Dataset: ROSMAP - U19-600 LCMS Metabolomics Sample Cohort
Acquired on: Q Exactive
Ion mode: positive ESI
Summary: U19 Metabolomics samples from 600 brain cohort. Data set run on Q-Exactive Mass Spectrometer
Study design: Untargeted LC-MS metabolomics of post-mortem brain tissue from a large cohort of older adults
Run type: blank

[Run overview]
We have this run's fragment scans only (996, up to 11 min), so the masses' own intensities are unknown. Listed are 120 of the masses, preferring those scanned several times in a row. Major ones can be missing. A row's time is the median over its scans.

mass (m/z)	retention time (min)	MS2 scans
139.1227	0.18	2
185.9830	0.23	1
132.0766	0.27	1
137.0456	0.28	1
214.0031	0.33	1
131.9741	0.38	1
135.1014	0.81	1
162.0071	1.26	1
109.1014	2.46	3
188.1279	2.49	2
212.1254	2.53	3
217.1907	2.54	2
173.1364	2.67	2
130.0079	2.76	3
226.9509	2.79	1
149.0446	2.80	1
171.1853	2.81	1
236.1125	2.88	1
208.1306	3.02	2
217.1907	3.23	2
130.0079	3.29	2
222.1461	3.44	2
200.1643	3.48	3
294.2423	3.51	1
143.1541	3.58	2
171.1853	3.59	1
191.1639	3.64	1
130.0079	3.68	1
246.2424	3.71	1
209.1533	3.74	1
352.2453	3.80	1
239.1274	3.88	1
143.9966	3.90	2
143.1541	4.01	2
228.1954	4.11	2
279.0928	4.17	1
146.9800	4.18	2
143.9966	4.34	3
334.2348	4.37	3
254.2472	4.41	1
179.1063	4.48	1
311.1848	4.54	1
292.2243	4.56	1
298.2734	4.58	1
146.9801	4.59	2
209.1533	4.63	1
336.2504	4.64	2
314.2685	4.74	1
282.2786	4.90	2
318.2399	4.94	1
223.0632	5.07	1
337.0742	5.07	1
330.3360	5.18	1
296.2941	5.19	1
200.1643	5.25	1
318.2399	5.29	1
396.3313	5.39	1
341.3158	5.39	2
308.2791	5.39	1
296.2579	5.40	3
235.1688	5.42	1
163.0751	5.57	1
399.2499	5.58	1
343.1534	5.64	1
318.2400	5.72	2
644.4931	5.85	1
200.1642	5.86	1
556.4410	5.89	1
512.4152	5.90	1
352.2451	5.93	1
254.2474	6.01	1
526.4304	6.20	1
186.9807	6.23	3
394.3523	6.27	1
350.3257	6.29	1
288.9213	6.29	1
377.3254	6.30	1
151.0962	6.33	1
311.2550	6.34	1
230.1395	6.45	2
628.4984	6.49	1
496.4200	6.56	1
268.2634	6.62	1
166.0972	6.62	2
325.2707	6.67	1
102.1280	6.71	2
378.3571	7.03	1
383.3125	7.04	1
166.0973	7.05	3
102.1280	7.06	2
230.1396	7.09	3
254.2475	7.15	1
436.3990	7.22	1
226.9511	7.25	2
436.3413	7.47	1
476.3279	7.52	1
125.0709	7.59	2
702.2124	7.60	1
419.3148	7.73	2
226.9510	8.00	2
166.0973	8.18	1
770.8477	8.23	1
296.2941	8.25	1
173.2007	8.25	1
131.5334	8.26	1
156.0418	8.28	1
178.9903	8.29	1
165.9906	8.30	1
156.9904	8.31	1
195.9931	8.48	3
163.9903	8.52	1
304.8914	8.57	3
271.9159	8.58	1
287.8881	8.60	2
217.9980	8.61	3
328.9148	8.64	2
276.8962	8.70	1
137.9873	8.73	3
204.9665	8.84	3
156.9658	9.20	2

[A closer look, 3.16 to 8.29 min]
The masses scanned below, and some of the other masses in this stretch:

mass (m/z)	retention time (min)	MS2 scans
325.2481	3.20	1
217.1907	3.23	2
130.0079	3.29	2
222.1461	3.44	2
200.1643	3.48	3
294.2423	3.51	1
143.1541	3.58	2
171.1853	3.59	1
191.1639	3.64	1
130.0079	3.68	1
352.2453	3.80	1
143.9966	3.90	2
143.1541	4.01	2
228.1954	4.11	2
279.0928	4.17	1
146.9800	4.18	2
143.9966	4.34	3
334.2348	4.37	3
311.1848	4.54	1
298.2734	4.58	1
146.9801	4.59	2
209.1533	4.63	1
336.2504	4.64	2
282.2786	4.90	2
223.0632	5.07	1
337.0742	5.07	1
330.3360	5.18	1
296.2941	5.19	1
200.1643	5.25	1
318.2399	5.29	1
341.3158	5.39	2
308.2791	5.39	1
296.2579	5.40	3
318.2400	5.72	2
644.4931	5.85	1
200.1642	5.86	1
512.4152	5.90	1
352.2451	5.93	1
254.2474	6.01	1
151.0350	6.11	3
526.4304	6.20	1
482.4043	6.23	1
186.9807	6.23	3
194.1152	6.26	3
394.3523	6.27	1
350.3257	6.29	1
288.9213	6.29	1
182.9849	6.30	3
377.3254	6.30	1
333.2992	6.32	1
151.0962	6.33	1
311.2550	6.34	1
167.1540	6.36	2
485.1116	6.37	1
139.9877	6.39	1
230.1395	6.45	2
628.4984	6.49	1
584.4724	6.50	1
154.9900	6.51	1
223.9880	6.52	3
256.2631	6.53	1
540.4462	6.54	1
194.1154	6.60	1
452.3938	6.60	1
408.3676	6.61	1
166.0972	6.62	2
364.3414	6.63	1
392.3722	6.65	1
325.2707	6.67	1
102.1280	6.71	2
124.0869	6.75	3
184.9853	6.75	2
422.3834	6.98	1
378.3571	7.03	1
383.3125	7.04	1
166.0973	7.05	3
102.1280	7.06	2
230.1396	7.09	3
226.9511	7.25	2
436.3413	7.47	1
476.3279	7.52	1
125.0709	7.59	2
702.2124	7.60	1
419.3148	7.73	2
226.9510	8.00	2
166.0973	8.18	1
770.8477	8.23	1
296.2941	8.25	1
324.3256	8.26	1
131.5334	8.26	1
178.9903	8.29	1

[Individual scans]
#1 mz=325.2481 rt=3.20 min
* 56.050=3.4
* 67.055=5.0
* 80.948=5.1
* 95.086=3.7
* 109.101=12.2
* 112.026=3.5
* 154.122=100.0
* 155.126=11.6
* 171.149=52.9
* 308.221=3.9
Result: Ion C18H33N2O3+, likely [M+H]+ of C18H32N2O3; structure open.
Peak formulas, by exact mass: 67.055 C5H7+; 109.101 C8H13+; 154.122 C9H16NO+; 171.149 C9H19N2O+

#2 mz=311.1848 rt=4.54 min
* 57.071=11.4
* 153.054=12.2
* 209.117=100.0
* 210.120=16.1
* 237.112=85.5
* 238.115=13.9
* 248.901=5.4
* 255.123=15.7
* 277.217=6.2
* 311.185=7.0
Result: Best ion formula, uncertain: C17H27O5+.
Peak formulas, by exact mass: 57.071 C4H9+; 153.054 C8H9O3+; 209.117 C12H17O3+; 237.112 C13H17O4+ loss of C4H10O; 255.123 C13H19O5+ loss of C4H8; 311.185 precursor

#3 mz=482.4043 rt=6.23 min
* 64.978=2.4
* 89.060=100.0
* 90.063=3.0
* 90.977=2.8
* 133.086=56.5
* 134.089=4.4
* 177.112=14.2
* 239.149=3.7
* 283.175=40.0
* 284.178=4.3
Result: Ion C25H56NO7+, likely [M+NH4]+ of C25H52O7; structure open.
Peak formulas, by exact mass: 283.175 C12H27O7+
Possible structures for C25H52O7 [M+NH4]+ (probability): CCCCCCCCCCCCCOCCOCCOCCOCCOCCOCCO 27%; CCCCCCCCCCCC(C)OCCOCCOCCOCCOCCOCCO (in silico) 8%; other 65%

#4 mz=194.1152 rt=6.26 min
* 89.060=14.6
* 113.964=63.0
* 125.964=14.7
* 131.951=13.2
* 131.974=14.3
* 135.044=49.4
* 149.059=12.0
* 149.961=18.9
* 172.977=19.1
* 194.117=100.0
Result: Composition C9H17NNaO2+; not identified further. Another ion of the same compound would help confirm this. Some main peaks are unassigned, so the spectrum may be mixed.

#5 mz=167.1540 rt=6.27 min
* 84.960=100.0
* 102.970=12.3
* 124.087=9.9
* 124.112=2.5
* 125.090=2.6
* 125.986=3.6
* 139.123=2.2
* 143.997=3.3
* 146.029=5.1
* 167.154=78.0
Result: Best ion formula, uncertain: C10H19N2+. The call may need more than this one scan. Some main peaks are unassigned, so the spectrum may be mixed.

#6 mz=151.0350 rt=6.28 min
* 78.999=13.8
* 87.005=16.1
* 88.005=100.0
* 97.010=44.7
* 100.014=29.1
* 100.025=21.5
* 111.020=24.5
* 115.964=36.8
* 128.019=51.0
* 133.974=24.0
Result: Likely magnesium adduct ion: MgC5H7N2O2+. A better scan would help confirm this.

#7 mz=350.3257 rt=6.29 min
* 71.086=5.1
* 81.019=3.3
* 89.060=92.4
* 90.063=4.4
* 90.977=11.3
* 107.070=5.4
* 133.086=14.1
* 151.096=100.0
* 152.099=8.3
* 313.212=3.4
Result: [M+NH4]+ of C19H40O4; a weak lead is 2-[2-(2-tridecoxyethoxy)ethoxy]ethanol, CCCCCCCCCCCCCOCCOCCOCCO or something close to it. Class: Organooxygen compounds.
Peak formulas, by exact mass: 71.086 C5H11+; 107.070 C4H11O3+; 151.096 C6H15O4+

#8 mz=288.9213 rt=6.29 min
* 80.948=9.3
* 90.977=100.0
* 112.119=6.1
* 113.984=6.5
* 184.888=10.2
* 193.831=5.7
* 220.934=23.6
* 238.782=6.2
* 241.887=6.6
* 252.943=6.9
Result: Reads as inorganic or metal-containing ion.

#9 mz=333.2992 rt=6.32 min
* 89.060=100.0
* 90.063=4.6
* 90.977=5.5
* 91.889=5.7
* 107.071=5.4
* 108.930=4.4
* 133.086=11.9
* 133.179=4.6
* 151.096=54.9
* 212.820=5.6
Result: Elutes with scan 7, and together they fit one molecule, C19H40O4, as [M+NH4]+ there and [M+H]+ here. [M+H]+ of C19H40O4; a weak lead is 2-[2-(2-tridecoxyethoxy)ethoxy]ethanol, CCCCCCCCCCCCCOCCOCCOCCO or something close to it. Class: Organooxygen compounds. A better scan would help confirm this.
Peak formulas, by exact mass: 107.071 C4H11O3+; 151.096 C6H15O4+

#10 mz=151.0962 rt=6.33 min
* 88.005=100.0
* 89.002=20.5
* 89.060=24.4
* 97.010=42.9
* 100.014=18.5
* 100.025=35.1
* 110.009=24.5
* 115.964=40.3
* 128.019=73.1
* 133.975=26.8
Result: Best ion formula, uncertain: C6H15O4+. Some main peaks are unassigned, so the spectrum may be mixed.

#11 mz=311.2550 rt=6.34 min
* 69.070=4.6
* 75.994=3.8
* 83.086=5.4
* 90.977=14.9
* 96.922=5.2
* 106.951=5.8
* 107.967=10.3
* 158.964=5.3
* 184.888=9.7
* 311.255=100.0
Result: Composition C17H36NaO3+; not identified further. Another ion of the same compound would help confirm this.

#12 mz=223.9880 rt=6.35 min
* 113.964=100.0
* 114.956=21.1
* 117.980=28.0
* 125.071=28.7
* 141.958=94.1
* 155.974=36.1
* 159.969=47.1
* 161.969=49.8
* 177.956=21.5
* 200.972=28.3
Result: Reads as inorganic or metal-containing ion.

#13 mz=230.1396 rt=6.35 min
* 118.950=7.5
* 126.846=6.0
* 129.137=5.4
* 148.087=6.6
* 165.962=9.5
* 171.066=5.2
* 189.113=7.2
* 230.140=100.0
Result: Best ion formula, uncertain: C12H16N5+. A better scan would help confirm this.

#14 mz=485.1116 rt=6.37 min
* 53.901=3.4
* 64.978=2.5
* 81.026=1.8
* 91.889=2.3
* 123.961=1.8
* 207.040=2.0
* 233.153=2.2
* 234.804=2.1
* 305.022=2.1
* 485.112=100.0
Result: Composition C23H21F3N2NaO3S+; not identified further. Another ion of the same compound would help confirm this.

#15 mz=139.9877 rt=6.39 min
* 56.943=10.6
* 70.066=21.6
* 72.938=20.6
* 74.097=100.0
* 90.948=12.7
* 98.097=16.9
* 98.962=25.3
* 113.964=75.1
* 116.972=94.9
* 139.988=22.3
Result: Reads as inorganic or metal-containing ion. A better scan would help confirm this.

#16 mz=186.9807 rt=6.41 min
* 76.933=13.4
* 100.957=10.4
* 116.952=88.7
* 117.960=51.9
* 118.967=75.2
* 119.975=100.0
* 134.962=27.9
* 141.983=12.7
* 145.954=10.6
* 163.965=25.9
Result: Reads as inorganic or metal-containing ion.

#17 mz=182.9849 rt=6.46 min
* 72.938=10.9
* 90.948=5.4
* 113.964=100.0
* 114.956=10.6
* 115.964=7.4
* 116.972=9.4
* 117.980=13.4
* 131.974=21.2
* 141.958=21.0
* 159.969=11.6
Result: Reads as inorganic or metal-containing ion.

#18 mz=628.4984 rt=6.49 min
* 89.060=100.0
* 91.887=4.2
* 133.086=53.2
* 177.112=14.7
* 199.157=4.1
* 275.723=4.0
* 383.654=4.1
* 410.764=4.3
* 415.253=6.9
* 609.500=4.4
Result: [M+NH4]+ of C32H66O10; a weak lead is CCCCCCCCCCCCCCOCCOCCOCCOCCOCCOCCOCCOCCOCCO or something close to it.
Peak formulas, by exact mass: 89.060 C4H9O2+; 133.086 C6H13O3+; 177.112 C8H17O4+; 415.253 C18H39O10+

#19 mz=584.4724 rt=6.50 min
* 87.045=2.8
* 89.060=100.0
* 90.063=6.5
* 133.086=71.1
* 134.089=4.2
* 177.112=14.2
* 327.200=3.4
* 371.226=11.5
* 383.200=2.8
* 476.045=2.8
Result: [M+NH4]+ of C30H62O9; a weak lead is CCCCCCCCCCCCCCOCCOCCOCCOCCOCCOCCOCCOCCO or something close to it. A better scan would help confirm this.
Peak formulas, by exact mass: 89.060 C4H9O2+; 133.086 C6H13O3+; 177.112 C8H17O4+

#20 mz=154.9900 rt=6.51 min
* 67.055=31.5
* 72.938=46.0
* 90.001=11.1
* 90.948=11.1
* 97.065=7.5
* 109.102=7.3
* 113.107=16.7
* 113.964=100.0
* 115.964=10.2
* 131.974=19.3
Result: Likely iron adduct ion: FeC4H7N2O+.

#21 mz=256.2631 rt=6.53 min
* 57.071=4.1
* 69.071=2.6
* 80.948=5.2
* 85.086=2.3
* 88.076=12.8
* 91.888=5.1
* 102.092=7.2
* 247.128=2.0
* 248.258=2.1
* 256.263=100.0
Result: [M+H]+ of C16H33NO; a weak lead is Palmitamide, CCCCCCCCCCCCCCCC(N)=O or something close to it.
Peak formulas, by exact mass: 57.071 C4H9+; 69.071 C5H9+; 88.076 C4H10NO+; 102.092 C5H12NO+; 256.263 precursor
Possible structures for C16H33NO [M+H]+ (probability): Palmitamide, CCCCCCCCCCCCCCCC(N)=O 43%; 4-Dodecylmorpholine, CCCCCCCCCCCCN1CCOCC1 5%; other 52%

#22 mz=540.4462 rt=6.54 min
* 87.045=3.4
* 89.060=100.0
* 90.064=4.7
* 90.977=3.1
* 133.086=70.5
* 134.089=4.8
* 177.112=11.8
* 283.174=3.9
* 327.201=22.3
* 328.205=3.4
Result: [M+NH4]+ of C28H58O8; a weak lead is CCCCCCCCCCCCCCOCCOCCOCCOCCOCCOCCOCCO or something close to it.
Peak formulas, by exact mass: 327.201 C14H31O8+

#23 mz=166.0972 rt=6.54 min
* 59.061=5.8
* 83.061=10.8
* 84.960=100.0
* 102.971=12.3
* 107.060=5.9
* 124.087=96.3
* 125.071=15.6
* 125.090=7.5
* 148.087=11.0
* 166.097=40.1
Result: Ion C8H12N3O+, likely [M+H]+ of C8H11N3O; structure open.
Peak formulas, by exact mass: 59.061 C2H7N2+; 83.061 C4H7N2+ loss of C4H5NO; 107.060 C6H7N2+ loss of C2H5NO; 124.087 C6H10N3+ loss of C2H2O; 125.071 C6H9N2O+ loss of C2H3N; 148.087 C8H10N3+ loss of H2O; 166.097 precursor

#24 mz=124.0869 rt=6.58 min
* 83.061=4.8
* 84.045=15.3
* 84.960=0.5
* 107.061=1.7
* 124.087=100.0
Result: Composition C6H10N3+; not identified further.

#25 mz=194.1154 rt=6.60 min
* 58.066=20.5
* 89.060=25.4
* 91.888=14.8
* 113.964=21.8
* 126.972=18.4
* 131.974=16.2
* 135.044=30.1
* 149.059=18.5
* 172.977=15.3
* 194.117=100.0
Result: Composition C9H17NNaO2+; not identified further. Another ion of the same compound would help confirm this. Some main peaks are unassigned, so the spectrum may be mixed.

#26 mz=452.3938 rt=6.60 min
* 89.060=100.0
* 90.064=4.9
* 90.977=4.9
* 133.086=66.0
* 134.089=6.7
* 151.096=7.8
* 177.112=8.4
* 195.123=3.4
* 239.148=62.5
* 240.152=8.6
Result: Likely CCCCCCCCCCCCCCOCCOCCOCCOCCOCCO or a close isomer (C24H50O6, [M+NH4]+).
Peak formulas, by exact mass: 151.096 C6H15O4+; 239.148 C10H23O6+

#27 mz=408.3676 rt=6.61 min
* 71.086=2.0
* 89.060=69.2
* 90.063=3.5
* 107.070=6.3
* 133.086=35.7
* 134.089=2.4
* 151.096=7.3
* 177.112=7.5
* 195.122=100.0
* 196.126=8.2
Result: [M+NH4]+ of C22H46O5; a weak lead is 2-[2-[2-(2-tetradecoxyethoxy)ethoxy]ethoxy]ethanol, CCCCCCCCCCCCCCOCCOCCOCCOCCO or something close to it. Class: Organooxygen compounds.
Peak formulas, by exact mass: 107.070 C4H11O3+; 151.096 C6H15O4+; 195.122 C8H19O5+

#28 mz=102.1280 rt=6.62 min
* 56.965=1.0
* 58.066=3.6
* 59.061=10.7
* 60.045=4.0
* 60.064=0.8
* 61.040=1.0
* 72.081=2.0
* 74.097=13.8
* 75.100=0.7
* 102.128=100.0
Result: Likely Triethylamine, CCN(CC)CC (C6H15N, [M+H]+). Class: Organonitrogen compounds.
Peak formulas, by exact mass: 58.066 C3H8N+ loss of C3H8; 72.081 C4H10N+ loss of C2H6; 74.097 C4H12N+ loss of C2H4; 102.128 precursor
Possible structures for C6H15N [M+H]+ (probability): Triethylamine, CCN(CC)CC 80%; other 20%

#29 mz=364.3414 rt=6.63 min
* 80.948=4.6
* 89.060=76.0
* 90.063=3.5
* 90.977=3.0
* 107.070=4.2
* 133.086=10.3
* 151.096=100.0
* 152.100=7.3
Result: [M+NH4]+ of C20H42O4; a weak lead is 2-[2-(2-tetradecoxyethoxy)ethoxy]ethanol, CCCCCCCCCCCCCCOCCOCCOCCO or something close to it.
Peak formulas, by exact mass: 107.070 C4H11O3+; 151.096 C6H15O4+

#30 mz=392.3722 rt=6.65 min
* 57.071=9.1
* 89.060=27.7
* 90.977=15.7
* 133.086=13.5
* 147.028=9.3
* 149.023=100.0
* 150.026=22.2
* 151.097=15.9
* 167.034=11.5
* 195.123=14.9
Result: Composition C22H50NO4+; not identified further. A better scan would help confirm this.

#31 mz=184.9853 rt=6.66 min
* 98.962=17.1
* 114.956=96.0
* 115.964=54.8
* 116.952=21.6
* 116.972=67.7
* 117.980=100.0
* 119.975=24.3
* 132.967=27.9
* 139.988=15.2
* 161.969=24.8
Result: Reads as inorganic or metal-containing ion. A better scan would help confirm this.

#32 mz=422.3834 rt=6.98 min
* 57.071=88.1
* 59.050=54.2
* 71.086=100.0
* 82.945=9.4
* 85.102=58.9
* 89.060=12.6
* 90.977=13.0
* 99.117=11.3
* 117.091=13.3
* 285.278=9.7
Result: Ion C23H52NO5+, likely [M+NH4]+ of C23H48O5; structure open.
Peak formulas, by exact mass: 57.071 C4H9+; 59.050 C3H7O+; 71.086 C5H11+; 85.102 C6H13+; 99.117 C7H15+; 117.091 C6H13O2+
Possible structures for C23H48O5 [M+NH4]+ (probability): CCCCCCCCCCCCOCC(C)OCC(C)OCC(C)OCCO (in silico) 14%; CCCCCCCCCCCCOCC(C)OCC(C)OCCOCC(C)O (in silico) 3%; other 83%

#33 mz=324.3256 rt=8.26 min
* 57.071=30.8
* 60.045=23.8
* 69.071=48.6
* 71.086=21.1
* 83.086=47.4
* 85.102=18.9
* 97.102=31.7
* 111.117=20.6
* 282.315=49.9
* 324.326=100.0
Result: Best ion formula, uncertain: C21H42NO+.
Peak formulas, by exact mass: 57.071 C4H9+; 60.045 C2H6NO+; 69.071 C5H9+; 71.086 C5H11+; 83.086 C6H11+; 85.102 C6H13+; 97.102 C7H13+; 111.117 C8H15+; 282.315 C19H40N+ loss of C2H2O; 324.326 precursor
Possible structures for C21H41NO [M+H]+ (probability): CCCCCCCCC=CCCCCCCCCCNC(C)=O (in silico) 11%; other 89%

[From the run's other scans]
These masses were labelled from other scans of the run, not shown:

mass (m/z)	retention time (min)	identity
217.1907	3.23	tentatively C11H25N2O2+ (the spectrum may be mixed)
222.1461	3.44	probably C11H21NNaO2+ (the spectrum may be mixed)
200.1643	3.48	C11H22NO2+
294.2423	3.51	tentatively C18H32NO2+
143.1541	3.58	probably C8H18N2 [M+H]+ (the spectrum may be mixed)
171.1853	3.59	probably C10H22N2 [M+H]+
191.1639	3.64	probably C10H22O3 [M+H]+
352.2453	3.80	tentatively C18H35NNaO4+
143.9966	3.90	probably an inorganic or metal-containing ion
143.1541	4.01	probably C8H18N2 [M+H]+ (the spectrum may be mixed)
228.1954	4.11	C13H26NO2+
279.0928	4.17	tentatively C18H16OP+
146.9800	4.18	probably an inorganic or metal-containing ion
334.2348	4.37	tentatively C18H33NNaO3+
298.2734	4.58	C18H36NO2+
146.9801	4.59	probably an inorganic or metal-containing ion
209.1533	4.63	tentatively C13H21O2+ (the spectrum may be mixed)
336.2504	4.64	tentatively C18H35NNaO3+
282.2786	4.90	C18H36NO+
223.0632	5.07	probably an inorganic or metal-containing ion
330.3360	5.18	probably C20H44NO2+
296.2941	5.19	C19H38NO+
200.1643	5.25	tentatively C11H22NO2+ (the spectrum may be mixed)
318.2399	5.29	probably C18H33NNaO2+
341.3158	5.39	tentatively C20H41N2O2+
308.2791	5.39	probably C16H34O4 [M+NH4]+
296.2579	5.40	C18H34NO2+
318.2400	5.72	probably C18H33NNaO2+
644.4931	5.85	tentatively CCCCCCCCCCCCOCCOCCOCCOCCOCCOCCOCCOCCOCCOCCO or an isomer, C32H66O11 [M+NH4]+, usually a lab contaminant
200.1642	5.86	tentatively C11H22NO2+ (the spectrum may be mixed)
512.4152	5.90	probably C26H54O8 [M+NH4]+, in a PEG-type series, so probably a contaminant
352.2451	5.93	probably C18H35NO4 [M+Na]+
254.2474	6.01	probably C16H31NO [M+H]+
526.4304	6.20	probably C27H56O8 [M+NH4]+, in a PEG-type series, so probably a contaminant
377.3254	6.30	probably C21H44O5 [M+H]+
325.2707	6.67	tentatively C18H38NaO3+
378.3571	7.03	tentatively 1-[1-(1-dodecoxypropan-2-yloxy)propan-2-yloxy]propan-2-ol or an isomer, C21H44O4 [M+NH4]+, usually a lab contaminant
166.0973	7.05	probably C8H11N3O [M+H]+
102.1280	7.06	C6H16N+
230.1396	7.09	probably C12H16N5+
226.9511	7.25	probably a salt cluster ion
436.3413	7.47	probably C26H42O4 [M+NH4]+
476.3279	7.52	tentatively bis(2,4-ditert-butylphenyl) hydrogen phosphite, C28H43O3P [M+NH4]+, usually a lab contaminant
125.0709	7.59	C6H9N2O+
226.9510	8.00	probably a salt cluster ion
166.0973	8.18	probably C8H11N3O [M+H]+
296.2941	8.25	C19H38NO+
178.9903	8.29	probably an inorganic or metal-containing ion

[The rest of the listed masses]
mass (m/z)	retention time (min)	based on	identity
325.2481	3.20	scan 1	probably C18H32N2O3 [M+H]+
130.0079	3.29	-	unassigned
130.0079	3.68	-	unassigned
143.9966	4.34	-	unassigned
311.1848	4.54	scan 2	tentatively C17H27O5+
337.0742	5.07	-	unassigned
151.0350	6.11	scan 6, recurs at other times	probably a magnesium adduct ion (perhaps background, or a peak's tail)
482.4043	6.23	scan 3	probably C25H52O7 [M+NH4]+, in a PEG-type series, so probably a contaminant
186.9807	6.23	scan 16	probably an inorganic or metal-containing ion
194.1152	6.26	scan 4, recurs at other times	probably C9H17NNaO2+ (the spectrum may be mixed) (perhaps background, or a peak's tail)
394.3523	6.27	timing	probably [M+NH4]+ of the molecule that gives 377.3254 (C21H44O5)
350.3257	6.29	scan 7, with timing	probably [M+NH4]+ of the molecule that gives 333.2992 (tentatively 2-[2-(2-tridecoxyethoxy)ethoxy]ethanol or an isomer), usually a lab contaminant
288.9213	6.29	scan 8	probably an inorganic or metal-containing ion
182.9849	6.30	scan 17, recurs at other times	probably an inorganic or metal-containing ion (perhaps background, or a peak's tail)
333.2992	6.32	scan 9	tentatively 2-[2-(2-tridecoxyethoxy)ethoxy]ethanol or an isomer, C19H40O4 [M+H]+, usually a lab contaminant
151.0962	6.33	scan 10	tentatively C6H15O4+ (the spectrum may be mixed)
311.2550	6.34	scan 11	probably C17H36NaO3+
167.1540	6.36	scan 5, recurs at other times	tentatively C10H19N2+ (the spectrum may be mixed) (perhaps background, or a peak's tail)
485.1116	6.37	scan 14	probably C23H21F3N2NaO3S+
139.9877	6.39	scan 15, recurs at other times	probably an inorganic or metal-containing ion (perhaps background, or a peak's tail)
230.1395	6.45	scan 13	tentatively C12H16N5+
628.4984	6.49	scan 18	tentatively CCCCCCCCCCCCCCOCCOCCOCCOCCOCCOCCOCCOCCOCCO or an isomer, C32H66O10 [M+NH4]+, usually a lab contaminant
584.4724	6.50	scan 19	tentatively CCCCCCCCCCCCCCOCCOCCOCCOCCOCCOCCOCCOCCO or an isomer, C30H62O9 [M+NH4]+, usually a lab contaminant
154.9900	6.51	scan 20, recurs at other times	probably an iron adduct ion (perhaps background, or a peak's tail)
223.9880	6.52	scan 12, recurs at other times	probably an inorganic or metal-containing ion (perhaps background, or a peak's tail)
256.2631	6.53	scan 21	tentatively Palmitamide or an isomer, C16H33NO [M+H]+, usually a lab contaminant
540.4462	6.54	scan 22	tentatively CCCCCCCCCCCCCCOCCOCCOCCOCCOCCOCCOCCO or an isomer, C28H58O8 [M+NH4]+, usually a lab contaminant
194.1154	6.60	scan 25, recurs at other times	probably C9H17NNaO2+ (the spectrum may be mixed) (perhaps background, or a peak's tail)
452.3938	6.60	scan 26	likely CCCCCCCCCCCCCCOCCOCCOCCOCCOCCO or an isomer, C24H50O6 [M+NH4]+, usually a lab contaminant
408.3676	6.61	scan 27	tentatively 2-[2-[2-(2-tetradecoxyethoxy)ethoxy]ethoxy]ethanol or an isomer, C22H46O5 [M+NH4]+, usually a lab contaminant
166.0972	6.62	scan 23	probably C8H11N3O [M+H]+
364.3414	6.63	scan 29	tentatively 2-[2-(2-tetradecoxyethoxy)ethoxy]ethanol or an isomer, C20H42O4 [M+NH4]+, usually a lab contaminant
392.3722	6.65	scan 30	probably C22H50NO4+
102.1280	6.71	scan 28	likely Triethylamine, C6H15N [M+H]+, usually a lab contaminant
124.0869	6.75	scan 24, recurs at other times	probably C6H10N3+ (perhaps background, or a peak's tail)
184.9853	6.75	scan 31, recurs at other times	probably an inorganic or metal-containing ion (perhaps background, or a peak's tail)
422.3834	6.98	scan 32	probably C23H48O5 [M+NH4]+
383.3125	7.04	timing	probably [M+Na]+ of the molecule that gives 378.3571 (C21H44O4), usually a lab contaminant
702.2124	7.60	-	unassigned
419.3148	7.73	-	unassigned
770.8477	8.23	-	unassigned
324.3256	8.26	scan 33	tentatively C21H42NO+
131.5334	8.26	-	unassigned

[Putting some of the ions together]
- At 6.30 min, 2 masses probably come from one molecule, C21H44O5: 377.3254 [M+H]+ and 394.3523 [M+NH4]+.
- At 6.32 min, 2 masses probably come from one molecule, tentatively 2-[2-(2-tridecoxyethoxy)ethoxy]ethanol or an isomer (C19H40O4), usually a lab contaminant: 333.2992 [M+H]+ and 350.3257 [M+NH4]+.
- At 7.03 min, 2 masses probably come from one molecule, tentatively 1-[1-(1-dodecoxypropan-2-yloxy)propan-2-yloxy]propan-2-ol or an isomer (C21H44O4), usually a lab contaminant: 378.3571 [M+NH4]+ and 383.3125 [M+Na]+.